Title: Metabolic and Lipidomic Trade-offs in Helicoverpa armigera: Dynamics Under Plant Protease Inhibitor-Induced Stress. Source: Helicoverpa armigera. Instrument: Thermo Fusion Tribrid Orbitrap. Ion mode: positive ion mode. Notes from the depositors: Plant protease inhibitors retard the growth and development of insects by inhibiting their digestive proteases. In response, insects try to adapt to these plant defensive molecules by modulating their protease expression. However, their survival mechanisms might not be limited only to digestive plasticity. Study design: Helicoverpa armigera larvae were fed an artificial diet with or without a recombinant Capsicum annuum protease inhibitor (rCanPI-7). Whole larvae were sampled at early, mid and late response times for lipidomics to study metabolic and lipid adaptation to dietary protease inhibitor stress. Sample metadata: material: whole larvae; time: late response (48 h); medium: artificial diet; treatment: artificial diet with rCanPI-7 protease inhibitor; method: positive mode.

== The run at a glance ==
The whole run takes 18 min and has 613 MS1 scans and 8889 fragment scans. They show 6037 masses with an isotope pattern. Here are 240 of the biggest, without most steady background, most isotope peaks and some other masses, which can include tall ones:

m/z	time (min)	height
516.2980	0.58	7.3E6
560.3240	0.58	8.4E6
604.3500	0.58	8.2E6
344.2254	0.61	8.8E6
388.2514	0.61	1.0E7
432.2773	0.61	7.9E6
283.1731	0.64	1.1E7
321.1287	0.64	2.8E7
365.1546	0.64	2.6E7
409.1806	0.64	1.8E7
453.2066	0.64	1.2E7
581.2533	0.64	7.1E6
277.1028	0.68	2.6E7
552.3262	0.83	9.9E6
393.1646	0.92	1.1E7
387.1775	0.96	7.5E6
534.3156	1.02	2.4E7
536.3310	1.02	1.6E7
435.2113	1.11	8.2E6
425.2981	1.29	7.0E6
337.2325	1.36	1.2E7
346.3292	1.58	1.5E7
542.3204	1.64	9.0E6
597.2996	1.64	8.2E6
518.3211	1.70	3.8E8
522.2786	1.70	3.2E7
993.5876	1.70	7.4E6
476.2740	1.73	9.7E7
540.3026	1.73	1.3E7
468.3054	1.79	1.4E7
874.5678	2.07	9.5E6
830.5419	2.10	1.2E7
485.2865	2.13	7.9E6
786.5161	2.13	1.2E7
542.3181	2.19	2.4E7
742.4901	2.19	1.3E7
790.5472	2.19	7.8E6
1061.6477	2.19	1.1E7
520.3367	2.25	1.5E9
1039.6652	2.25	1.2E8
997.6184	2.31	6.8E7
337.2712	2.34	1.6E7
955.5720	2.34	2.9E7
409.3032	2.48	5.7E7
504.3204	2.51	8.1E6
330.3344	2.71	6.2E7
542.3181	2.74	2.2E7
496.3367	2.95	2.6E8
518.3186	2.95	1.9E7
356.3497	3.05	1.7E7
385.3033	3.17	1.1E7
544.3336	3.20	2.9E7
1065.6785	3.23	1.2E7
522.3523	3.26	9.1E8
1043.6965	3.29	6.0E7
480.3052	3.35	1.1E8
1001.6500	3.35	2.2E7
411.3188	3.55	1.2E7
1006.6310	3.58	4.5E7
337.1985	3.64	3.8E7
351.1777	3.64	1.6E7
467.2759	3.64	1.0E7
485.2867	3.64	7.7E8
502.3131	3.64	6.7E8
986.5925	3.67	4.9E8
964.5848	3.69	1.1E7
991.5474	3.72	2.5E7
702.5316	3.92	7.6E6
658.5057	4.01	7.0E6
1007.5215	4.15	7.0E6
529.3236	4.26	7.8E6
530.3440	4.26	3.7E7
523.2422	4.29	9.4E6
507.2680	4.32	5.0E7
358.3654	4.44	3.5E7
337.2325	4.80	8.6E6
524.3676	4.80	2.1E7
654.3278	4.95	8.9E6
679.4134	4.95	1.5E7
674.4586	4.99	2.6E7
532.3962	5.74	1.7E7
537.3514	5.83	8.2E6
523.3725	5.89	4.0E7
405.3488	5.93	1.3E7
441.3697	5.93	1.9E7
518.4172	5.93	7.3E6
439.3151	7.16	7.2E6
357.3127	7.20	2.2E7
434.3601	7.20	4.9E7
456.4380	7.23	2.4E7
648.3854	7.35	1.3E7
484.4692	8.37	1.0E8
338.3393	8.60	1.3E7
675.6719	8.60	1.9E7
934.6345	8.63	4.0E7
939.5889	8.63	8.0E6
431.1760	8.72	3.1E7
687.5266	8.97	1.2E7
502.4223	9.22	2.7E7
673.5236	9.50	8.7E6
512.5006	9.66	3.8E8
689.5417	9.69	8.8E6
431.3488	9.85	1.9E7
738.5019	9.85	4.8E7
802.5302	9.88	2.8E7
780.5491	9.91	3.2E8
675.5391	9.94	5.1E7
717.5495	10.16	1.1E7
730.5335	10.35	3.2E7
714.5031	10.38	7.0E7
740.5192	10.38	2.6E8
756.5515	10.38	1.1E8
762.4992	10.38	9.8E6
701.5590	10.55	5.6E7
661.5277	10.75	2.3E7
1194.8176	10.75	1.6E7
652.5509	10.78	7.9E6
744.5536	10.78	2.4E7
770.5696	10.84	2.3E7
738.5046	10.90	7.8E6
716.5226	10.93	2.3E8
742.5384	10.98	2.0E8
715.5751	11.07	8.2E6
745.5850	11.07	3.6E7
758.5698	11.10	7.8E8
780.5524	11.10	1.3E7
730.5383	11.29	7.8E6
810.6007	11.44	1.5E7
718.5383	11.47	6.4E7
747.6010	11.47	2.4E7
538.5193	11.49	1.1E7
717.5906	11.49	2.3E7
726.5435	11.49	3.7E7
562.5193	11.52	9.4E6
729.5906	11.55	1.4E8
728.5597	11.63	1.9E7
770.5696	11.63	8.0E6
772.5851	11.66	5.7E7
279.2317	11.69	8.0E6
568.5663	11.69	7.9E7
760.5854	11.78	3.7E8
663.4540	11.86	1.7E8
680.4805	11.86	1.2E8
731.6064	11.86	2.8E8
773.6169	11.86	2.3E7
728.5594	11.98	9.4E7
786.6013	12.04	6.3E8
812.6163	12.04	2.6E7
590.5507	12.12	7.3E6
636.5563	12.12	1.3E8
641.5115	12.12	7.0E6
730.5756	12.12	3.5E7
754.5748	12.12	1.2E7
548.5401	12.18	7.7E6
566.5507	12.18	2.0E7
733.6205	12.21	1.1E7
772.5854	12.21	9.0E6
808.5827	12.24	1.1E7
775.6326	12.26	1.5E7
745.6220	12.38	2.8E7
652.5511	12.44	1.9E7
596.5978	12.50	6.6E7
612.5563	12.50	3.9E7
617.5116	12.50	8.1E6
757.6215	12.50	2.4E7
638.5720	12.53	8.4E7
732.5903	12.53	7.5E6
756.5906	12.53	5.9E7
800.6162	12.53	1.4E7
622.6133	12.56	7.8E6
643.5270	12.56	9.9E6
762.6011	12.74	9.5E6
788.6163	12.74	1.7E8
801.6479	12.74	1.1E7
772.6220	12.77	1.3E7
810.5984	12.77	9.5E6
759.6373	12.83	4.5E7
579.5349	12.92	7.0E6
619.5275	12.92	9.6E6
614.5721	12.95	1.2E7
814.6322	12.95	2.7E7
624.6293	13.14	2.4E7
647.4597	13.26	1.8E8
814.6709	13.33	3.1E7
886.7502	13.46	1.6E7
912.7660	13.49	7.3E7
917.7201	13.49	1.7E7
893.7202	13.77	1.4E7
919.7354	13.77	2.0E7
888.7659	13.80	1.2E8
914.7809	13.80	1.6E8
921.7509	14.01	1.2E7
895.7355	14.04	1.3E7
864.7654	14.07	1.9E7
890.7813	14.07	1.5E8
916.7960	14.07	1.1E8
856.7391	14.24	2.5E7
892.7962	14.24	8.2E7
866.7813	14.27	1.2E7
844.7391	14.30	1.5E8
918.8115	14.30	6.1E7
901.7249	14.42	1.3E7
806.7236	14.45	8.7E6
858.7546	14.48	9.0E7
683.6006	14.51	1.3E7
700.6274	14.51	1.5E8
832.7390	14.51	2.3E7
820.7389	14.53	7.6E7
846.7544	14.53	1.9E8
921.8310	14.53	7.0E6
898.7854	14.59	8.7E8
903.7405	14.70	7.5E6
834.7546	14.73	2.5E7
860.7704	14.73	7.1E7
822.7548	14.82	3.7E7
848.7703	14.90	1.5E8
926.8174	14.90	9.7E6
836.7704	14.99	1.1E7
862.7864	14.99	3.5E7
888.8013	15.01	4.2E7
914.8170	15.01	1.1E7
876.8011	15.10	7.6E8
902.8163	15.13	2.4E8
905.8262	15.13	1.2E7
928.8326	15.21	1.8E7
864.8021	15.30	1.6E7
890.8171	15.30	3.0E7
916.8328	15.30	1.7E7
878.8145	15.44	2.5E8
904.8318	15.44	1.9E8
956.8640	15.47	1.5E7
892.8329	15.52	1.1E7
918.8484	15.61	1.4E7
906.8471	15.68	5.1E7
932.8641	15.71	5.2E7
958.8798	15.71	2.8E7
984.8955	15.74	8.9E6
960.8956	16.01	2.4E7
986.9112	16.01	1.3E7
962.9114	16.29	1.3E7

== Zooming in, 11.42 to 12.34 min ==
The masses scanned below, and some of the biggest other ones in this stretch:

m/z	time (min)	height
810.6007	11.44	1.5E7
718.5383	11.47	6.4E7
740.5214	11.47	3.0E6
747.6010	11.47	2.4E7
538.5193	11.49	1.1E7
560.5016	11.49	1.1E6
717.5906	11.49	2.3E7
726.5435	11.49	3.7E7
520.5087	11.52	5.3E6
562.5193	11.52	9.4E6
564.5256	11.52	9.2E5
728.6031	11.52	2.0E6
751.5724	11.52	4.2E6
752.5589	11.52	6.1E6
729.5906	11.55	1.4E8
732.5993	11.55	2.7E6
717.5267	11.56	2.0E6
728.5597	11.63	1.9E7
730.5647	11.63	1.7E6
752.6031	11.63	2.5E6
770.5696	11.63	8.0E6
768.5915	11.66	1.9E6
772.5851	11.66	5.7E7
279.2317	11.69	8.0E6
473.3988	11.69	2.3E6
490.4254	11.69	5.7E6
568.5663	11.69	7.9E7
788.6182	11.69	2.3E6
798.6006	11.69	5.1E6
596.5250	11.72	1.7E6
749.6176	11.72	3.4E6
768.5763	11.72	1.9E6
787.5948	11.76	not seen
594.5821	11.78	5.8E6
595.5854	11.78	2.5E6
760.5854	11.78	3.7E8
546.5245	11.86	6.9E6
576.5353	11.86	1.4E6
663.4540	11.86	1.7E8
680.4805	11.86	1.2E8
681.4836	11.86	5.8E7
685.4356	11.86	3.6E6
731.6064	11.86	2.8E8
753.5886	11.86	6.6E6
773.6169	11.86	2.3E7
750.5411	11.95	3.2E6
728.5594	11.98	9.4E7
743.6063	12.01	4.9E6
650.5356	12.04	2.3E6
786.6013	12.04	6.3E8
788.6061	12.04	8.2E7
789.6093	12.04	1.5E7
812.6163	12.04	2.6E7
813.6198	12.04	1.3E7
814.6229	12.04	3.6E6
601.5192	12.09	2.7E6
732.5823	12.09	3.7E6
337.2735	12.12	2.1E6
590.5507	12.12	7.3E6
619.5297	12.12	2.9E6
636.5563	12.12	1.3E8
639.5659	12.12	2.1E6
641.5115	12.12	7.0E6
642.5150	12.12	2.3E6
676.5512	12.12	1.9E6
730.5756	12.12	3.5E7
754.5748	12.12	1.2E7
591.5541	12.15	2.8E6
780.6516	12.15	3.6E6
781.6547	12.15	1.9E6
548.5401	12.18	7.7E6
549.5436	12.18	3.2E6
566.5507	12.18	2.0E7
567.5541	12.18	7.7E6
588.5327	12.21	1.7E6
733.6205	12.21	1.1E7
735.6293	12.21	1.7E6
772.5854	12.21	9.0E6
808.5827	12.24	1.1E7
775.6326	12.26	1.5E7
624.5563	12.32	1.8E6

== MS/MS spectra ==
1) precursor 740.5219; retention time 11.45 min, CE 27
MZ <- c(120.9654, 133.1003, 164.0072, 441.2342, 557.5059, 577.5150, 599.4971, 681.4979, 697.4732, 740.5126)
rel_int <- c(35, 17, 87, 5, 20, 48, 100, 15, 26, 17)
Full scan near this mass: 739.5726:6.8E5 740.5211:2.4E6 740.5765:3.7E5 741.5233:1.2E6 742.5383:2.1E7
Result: Likely formula C39H76NO8P ([M+Na]+, ion C39H76NNaO8P+). Class: Glycerophospholipids.
Peaks: 740.5126 C39H76NNaO8P+ precursor | 697.4732 C37H71NaO8P+ (C2H5N lost) | 599.4971 C37H68NaO4+ (C2H8NO4P lost) | 441.2342 C21H39NaO6P+ | 164.0072 C2H8NNaO4P+ | 133.1003 C10H13+

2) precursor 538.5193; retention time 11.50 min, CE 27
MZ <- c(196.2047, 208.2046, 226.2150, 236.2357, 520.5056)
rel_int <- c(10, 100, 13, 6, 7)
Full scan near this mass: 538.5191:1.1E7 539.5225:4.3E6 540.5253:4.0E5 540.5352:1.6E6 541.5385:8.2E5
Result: Tentatively the lipid Cer 34:1;O2 (C34H67NO3, [M+H]+).
Peaks: 520.5056 C34H66NO2+ (H2O lost) | 236.2357 C16H30N+ | 226.2150 C14H28NO+ | 208.2046 C14H26N+ | 196.2047 C13H26N+

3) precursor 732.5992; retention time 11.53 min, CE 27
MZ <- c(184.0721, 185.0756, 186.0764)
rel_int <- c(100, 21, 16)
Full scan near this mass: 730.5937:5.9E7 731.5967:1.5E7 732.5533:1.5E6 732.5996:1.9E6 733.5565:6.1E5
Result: Best ion formula, uncertain: C40H83N3O6P+. Another ion of the same compound would help confirm this.
Peaks: 184.0721 C5H15NO4P+

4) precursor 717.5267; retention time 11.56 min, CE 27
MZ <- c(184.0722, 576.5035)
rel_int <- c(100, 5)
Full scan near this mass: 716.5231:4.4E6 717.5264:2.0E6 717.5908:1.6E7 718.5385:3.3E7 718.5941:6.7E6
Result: Composition C39H75NO8P+; not identified further. The selected precursor is its M+1 isotope peak. The spectrum may be mixed.

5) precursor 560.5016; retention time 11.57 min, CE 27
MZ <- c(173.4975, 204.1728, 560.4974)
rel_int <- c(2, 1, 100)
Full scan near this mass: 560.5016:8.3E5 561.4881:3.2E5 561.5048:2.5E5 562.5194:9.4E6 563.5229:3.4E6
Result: Elutes with scan 2, and together they fit one molecule, C34H67NO3, as [M+H]+ there and [M+Na]+ here. So this ion is probably C34H67NNaO3+.

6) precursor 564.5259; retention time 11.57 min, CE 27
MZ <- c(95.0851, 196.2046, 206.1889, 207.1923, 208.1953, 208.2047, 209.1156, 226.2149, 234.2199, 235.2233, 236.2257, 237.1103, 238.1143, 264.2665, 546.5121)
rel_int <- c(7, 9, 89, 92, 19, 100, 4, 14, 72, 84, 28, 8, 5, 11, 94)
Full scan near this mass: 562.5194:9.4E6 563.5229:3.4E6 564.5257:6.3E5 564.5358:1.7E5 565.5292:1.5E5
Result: Composition C36H68NO3+; not identified further. The selected precursor is its M+2 isotope peak.

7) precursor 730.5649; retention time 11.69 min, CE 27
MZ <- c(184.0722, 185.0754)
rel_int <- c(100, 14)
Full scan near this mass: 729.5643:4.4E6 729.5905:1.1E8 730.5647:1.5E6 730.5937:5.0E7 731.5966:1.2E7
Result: Best ion formula, uncertain: C41H79NO7P+. The selected precursor is its M+2 isotope peak. The spectrum may be mixed.

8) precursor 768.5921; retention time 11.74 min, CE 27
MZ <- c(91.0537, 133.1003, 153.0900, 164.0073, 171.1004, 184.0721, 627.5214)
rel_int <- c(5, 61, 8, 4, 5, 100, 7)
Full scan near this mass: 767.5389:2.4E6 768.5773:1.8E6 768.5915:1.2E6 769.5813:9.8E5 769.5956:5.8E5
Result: Likely formula C44H82NO7P ([M+H]+, ion C44H83NO7P+). The spectrum may be mixed.
Peaks: 184.0721 C5H15NO4P+ | 171.1004 C9H15O3+ | 153.0900 C9H13O2+ | 133.1003 C10H13+ | 91.0537 C7H7+

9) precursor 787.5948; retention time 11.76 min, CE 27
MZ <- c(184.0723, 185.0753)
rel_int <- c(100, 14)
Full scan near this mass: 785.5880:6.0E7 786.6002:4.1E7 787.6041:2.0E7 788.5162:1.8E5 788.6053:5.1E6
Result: Best ion formula, uncertain: C43H84N2O8P+. Another ion of the same compound would help confirm this.
Peaks: 184.0723 C5H15NO4P+

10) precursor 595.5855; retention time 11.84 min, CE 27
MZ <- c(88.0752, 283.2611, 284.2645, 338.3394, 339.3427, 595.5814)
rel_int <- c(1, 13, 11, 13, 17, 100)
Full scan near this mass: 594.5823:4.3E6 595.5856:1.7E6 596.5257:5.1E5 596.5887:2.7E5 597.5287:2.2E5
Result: Composition C38H76NO3+; not identified further. The selected precursor is its M+1 isotope peak.

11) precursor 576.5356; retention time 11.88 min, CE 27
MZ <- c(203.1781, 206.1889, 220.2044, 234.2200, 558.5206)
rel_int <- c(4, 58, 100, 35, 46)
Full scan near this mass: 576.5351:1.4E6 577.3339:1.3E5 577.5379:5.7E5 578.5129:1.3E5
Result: Likely formula C37H69NO3 ([M+H]+, ion C37H70NO3+).
Peaks: 558.5206 C37H68NO2+ (H2O lost) | 234.2200 C16H28N+ | 220.2044 C15H26N+ | 206.1889 C14H24N+ | 203.1781 C15H23+

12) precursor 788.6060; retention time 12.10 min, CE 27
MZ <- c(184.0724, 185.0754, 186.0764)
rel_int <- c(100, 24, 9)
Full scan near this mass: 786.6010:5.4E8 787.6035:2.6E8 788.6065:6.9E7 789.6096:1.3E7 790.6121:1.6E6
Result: Best ion formula, uncertain: C44H85NO8P+. The selected precursor is its M+2 isotope peak.

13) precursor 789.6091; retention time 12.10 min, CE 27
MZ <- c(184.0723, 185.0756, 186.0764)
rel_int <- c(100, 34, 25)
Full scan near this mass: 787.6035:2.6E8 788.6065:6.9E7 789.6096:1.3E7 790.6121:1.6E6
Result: Best ion formula, uncertain: C43H86N2O8P+. Another ion of the same compound would help confirm this.
Peaks: 184.0723 C5H15NO4P+

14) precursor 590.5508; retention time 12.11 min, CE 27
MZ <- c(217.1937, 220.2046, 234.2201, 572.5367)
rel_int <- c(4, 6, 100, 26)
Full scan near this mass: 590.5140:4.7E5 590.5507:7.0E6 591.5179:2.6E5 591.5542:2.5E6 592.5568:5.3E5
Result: Tentatively the lipid Cer 38:3;O2 (C38H71NO3, [M+H]+).
Peaks: 572.5367 C38H70NO2+ (H2O lost) | 234.2201 C16H28N+ | 220.2046 C15H26N+ | 217.1937 C16H25+

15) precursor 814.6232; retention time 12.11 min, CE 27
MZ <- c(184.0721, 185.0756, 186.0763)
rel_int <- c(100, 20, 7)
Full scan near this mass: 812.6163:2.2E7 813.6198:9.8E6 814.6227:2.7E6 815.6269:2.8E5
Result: Probably PC 38:3, C46H86NO8P, as [M+H]+. The selected precursor is its M+2 isotope peak.

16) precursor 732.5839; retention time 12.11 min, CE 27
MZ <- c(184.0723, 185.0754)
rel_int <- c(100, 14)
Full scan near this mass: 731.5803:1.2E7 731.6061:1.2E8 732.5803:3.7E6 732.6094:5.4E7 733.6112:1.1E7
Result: Best ion formula, uncertain: C41H81NO7P+. The selected precursor is its M+2 isotope peak. The spectrum may be mixed.

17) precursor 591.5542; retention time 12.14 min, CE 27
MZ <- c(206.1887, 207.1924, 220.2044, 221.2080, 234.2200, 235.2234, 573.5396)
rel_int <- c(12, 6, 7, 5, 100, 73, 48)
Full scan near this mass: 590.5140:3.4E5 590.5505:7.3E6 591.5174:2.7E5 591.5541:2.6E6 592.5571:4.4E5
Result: Composition C38H72NO3+; not identified further. The selected precursor is its M+1 isotope peak.

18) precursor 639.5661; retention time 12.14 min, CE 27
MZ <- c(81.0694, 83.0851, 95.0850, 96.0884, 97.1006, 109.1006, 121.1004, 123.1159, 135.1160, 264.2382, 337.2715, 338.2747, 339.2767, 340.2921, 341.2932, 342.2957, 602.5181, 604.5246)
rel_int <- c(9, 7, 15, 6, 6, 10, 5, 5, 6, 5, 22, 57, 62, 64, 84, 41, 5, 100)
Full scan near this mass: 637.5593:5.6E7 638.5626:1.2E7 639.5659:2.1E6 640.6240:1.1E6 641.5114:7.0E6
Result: Precursor loses H2O + NH3 to 604.5246. By mass alone: 135.1160 C10H15+, 123.1159 C9H15+, 109.1006 C8H13+, 97.1006 C7H13+, 95.0850 C7H11+, 83.0851 C6H11+, 81.0694 C6H9+.

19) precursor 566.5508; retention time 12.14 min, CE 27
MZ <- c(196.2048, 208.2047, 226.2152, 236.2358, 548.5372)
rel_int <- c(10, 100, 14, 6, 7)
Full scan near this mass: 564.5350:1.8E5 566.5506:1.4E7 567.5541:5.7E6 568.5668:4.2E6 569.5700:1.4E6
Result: Tentatively the lipid Cer 36:1;O2 (C36H71NO3, [M+H]+).
Peaks: 548.5372 C36H70NO2+ (H2O lost) | 236.2358 C16H30N+ | 226.2152 C14H28NO+ | 208.2047 C14H26N+ | 196.2048 C13H26N+

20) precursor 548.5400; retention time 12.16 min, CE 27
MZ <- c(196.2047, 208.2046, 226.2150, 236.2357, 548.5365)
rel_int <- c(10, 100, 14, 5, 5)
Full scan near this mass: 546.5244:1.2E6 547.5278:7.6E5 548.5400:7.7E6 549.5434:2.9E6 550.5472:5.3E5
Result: Appears at about the same time as scan 19, and together they fit one molecule, C36H71NO3, as [M+H]+ there and [M+H-H2O]+ here. Tentatively the lipid Cer 36:1;O2 (C36H71NO3, [M+H-H2O]+).
Peaks: 548.5365 C36H70NO2+ precursor | 236.2357 C16H30N+ | 226.2150 C14H28NO+ | 208.2046 C14H26N+ | 196.2047 C13H26N+

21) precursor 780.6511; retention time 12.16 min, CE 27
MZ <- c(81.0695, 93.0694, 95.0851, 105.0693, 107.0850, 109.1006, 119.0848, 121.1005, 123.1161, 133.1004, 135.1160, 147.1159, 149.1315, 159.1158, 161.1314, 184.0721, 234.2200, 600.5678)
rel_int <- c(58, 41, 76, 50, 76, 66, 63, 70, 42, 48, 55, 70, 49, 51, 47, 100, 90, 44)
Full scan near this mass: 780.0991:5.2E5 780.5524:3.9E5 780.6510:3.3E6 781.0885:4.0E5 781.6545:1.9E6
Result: By mass alone: 161.1314 C12H17+, 159.1158 C12H15+, 149.1315 C11H17+, 147.1159 C11H15+, 135.1160 C10H15+, 133.1004 C10H13+, 123.1161 C9H15+, 121.1005 C9H13+, 119.0848 C9H11+, 109.1006 C8H13+, 107.0850 C8H11+, 105.0693 C8H9+, 95.0851 C7H11+, 93.0694 C7H9+, 81.0695 C6H9+.

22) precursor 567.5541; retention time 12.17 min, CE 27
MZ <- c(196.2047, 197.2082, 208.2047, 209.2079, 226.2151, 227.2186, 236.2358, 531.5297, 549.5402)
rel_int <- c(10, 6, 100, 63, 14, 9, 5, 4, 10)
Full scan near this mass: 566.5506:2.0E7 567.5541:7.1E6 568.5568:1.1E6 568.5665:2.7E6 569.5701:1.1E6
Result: Tentatively the lipid Cer 36:1;O2 (C36H71NO3, [M+H]+). The selected precursor is its M+1 isotope peak.

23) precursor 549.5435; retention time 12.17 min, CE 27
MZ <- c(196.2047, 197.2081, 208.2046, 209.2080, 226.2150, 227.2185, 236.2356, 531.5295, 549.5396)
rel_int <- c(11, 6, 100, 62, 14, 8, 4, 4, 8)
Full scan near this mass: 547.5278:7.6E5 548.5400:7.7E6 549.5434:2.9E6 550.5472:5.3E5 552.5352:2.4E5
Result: Tentatively the lipid Cer 36:1;O2 (C36H71NO3, [M+H-H2O]+). The selected precursor is its M+1 isotope peak.

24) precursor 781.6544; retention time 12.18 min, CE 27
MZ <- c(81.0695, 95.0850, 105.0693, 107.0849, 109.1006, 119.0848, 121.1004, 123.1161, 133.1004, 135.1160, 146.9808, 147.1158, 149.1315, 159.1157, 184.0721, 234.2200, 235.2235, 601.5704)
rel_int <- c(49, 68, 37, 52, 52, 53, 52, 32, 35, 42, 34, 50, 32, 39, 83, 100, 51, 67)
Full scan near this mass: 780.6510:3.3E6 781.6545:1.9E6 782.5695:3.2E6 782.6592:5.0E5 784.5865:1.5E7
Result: By mass alone: 159.1157 C12H15+, 149.1315 C11H17+, 147.1158 C11H15+, 135.1160 C10H15+, 133.1004 C10H13+, 123.1161 C9H15+, 121.1004 C9H13+, 119.0848 C9H11+, 109.1006 C8H13+, 107.0849 C8H11+, 105.0693 C8H9+, 95.0850 C7H11+, 81.0695 C6H9+.

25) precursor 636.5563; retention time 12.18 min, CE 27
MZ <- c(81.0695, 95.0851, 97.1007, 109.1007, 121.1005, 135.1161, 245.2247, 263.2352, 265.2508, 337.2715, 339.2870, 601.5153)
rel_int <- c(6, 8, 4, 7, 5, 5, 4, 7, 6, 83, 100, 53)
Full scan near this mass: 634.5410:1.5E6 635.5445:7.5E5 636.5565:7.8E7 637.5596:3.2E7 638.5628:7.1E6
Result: The fragments point to diacylglycerol: DG 18:1_18:2, C39H70O5, [M+NH4]+.
Peaks: 601.5153 C39H69O4+ (H2O + NH3 lost) | 339.2870 C21H39O3+ | 337.2715 C21H37O3+ | 265.2508 C18H33O+ | 263.2352 C18H31O+ | 245.2247 C18H29+ | 135.1161 C10H15+ | 121.1005 C9H13+ | 109.1007 C8H13+ | 97.1007 C7H13+ | 95.0851 C7H11+ | 81.0695 C6H9+

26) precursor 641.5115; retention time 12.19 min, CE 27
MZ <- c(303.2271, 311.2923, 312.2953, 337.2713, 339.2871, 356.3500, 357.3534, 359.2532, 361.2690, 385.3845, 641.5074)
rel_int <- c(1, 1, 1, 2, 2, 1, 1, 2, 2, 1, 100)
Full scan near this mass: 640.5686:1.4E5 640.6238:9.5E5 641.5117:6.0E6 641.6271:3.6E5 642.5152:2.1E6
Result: Appears at about the same time as scan 25, and the two masses fit one molecule, C39H70O5, as [M+NH4]+ there and [M+Na]+ here. So this ion is probably C39H70NaO5+.
Peaks: 641.5074 C39H70NaO5+ precursor | 361.2690 C21H38NaO3+ | 359.2532 C21H36NaO3+ | 311.2923 C20H39O2+ | 303.2271 C18H32NaO2+

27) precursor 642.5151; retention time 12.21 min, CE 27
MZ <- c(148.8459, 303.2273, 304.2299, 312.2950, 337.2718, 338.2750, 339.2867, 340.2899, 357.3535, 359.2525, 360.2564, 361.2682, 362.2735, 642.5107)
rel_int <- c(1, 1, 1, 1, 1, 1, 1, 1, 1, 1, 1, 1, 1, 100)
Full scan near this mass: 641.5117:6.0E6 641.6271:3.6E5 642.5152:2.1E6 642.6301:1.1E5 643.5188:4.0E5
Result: Composition C39H70NaO5+; not identified further. The selected precursor is its M+1 isotope peak.

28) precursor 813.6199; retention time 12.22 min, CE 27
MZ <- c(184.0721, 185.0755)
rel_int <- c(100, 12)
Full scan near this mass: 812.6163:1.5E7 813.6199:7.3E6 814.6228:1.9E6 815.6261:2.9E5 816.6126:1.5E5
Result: [M+H]+ of PC 38:3, C46H86NO8P. The selected precursor is its M+1 isotope peak.

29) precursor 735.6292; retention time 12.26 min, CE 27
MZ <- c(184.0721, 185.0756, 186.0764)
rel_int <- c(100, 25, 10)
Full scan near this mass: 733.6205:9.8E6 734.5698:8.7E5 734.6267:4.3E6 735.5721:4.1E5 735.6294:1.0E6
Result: [M+H]+ of SM 36:0;O2, C41H85N2O6P. The selected precursor is its M+2 isotope peak.

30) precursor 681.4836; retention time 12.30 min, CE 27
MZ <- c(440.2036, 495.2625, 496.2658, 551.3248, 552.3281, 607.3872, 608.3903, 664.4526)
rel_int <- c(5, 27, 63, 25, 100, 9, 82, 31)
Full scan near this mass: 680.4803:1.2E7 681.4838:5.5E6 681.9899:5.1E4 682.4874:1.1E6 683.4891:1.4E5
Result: Best ion formula, uncertain: C42H67NO4P+. The selected precursor is its M+1 isotope peak.

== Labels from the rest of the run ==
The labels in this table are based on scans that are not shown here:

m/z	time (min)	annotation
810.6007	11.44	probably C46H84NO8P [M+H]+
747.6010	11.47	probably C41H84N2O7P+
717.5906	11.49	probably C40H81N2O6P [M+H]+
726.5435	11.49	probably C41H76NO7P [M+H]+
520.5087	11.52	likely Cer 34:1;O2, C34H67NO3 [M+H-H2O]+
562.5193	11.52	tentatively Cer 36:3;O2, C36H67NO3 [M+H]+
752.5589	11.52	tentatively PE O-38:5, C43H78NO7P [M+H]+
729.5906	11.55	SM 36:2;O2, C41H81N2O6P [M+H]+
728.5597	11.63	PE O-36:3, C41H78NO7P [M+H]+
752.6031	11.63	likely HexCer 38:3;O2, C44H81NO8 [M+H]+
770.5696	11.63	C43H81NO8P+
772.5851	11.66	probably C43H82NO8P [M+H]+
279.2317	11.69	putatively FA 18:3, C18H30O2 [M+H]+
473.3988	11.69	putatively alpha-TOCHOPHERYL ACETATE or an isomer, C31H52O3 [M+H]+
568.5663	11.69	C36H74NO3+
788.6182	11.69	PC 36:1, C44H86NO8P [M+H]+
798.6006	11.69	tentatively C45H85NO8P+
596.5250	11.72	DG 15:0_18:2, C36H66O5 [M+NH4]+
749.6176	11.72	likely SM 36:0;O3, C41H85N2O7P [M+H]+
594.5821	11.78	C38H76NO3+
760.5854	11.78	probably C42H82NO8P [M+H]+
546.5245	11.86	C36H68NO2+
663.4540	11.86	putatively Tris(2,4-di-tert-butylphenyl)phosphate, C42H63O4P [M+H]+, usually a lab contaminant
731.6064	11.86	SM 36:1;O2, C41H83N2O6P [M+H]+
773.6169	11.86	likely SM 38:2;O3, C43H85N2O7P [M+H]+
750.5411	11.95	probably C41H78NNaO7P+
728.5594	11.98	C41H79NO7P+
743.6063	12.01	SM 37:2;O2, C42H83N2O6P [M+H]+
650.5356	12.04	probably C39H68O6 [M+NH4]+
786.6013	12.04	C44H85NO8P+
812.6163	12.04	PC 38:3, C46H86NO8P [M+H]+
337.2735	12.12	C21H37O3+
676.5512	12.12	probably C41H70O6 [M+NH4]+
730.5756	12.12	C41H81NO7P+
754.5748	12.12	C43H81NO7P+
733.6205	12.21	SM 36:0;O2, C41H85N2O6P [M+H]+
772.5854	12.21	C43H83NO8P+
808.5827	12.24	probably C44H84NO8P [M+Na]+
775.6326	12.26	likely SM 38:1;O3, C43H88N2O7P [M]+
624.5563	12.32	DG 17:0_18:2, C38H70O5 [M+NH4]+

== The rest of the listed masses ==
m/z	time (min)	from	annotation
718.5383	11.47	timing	probably [M+H]+ of the molecule that gives 740.5214 (C39H76NO8P)
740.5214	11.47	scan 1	probably C39H76NO8P [M+Na]+
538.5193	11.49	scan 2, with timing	probably [M+H]+ of the molecule that gives 520.5087 (likely Cer 34:1;O2)
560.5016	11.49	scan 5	probably C34H67NNaO3+
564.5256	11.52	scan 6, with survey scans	probably an isotope peak of 562.5193
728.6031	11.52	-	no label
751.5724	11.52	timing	probably [M+Na]+ of the molecule that gives 729.5906 (SM 36:2;O2)
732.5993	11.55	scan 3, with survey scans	probably an isotope peak of 729.5906, and not the ion that its scan alone suggests
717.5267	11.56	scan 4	perhaps an isotope peak of C39H75NO8P+
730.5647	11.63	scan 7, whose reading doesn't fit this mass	no label
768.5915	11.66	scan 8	probably C44H82NO7P [M+H]+ (the spectrum may be mixed)
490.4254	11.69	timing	probably [M+NH4]+ of the molecule that gives 473.3988 (putatively alpha-TOCHOPHERYL ACETATE or an isomer)
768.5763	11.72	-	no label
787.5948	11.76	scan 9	tentatively C43H84N2O8P+ (not in the survey scan, so doubtful)
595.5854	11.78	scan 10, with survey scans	probably an isotope peak of 594.5821
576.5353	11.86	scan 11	probably C37H69NO3 [M+H]+
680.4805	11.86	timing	probably [M+NH4]+ of the molecule that gives 663.4540 (putatively Tris(2,4-di-tert-butylphenyl)phosphate), usually a lab contaminant
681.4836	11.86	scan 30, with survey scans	probably an isotope peak of 680.4805
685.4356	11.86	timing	probably [M+Na]+ of the molecule that gives 663.4540 (putatively Tris(2,4-di-tert-butylphenyl)phosphate), usually a lab contaminant
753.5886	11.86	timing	probably [M+Na]+ of the molecule that gives 731.6064 (SM 36:1;O2)
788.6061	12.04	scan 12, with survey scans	probably an isotope peak of 786.6013
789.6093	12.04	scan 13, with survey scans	probably an isotope peak of 786.6013, and not the ion that its scan alone suggests
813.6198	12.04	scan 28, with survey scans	probably an isotope peak of 812.6163
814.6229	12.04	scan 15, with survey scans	probably an isotope peak of 812.6163
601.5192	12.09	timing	probably [M+H-H2O]+ of the molecule that gives 636.5563 (DG 18:1_18:2)
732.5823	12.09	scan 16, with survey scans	probably an isotope peak of 730.5756
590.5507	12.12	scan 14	tentatively Cer 38:3;O2, C38H71NO3 [M+H]+
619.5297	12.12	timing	probably [M+H]+ of the molecule that gives 636.5563 (DG 18:1_18:2)
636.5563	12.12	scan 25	DG 18:1_18:2, C39H70O5 [M+NH4]+
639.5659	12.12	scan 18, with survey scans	probably an isotope peak of 636.5563
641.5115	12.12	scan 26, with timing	probably [M+Na]+ of the molecule that gives 636.5563 (DG 18:1_18:2)
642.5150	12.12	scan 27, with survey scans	probably an isotope peak of 641.5115
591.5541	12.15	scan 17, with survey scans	probably an isotope peak of 590.5507
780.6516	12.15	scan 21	no label
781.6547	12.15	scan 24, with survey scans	probably an isotope peak of 780.6516
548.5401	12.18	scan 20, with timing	probably [M+H-H2O]+ of the molecule that gives 566.5507 (tentatively Cer 36:1;O2)
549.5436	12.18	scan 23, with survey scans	probably an isotope peak of 548.5401
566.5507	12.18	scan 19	tentatively Cer 36:1;O2, C36H71NO3 [M+H]+
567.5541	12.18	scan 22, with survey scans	probably an isotope peak of 566.5507
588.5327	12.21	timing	probably [M+Na]+ of the molecule that gives 566.5507 (tentatively Cer 36:1;O2)
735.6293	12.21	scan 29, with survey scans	probably an isotope peak of 733.6205

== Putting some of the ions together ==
- At 11.47 min, 2 masses probably come from one molecule, C39H76NO8P: 740.5214 [M+Na]+ and 718.5383 [M+H]+.
- At 11.52 min, 2 masses probably come from one molecule, likely Cer 34:1;O2 (C34H67NO3): 520.5087 [M+H-H2O]+ and 538.5193 [M+H]+.
- At 11.55 min, 2 masses probably come from one molecule, SM 36:2;O2 (C41H81N2O6P): 729.5906 [M+H]+ and 751.5724 [M+Na]+.
- At 11.69 min, 2 masses probably come from one molecule, putatively alpha-TOCHOPHERYL ACETATE or an isomer (C31H52O3): 473.3988 [M+H]+ and 490.4254 [M+NH4]+.
- At 11.86 min, 2 masses probably come from one molecule, SM 36:1;O2 (C41H83N2O6P): 731.6064 [M+H]+ and 753.5886 [M+Na]+.
- At 11.86 min, 3 masses probably come from one molecule, putatively Tris(2,4-di-tert-butylphenyl)phosphate (C42H63O4P), usually a lab contaminant: 663.4540 [M+H]+, 685.4356 [M+Na]+ and 680.4805 [M+NH4]+.
- At 12.12 min, 4 masses probably come from one molecule, DG 18:1_18:2 (C39H70O5): 636.5563 [M+NH4]+, 619.5297 [M+H]+, 641.5115 [M+Na]+ and 601.5192 [M+H-H2O]+.
- At 12.18 min, 3 masses probably come from one molecule, tentatively Cer 36:1;O2 (C36H71NO3): 566.5507 [M+H]+, 588.5327 [M+Na]+ and 548.5401 [M+H-H2O]+.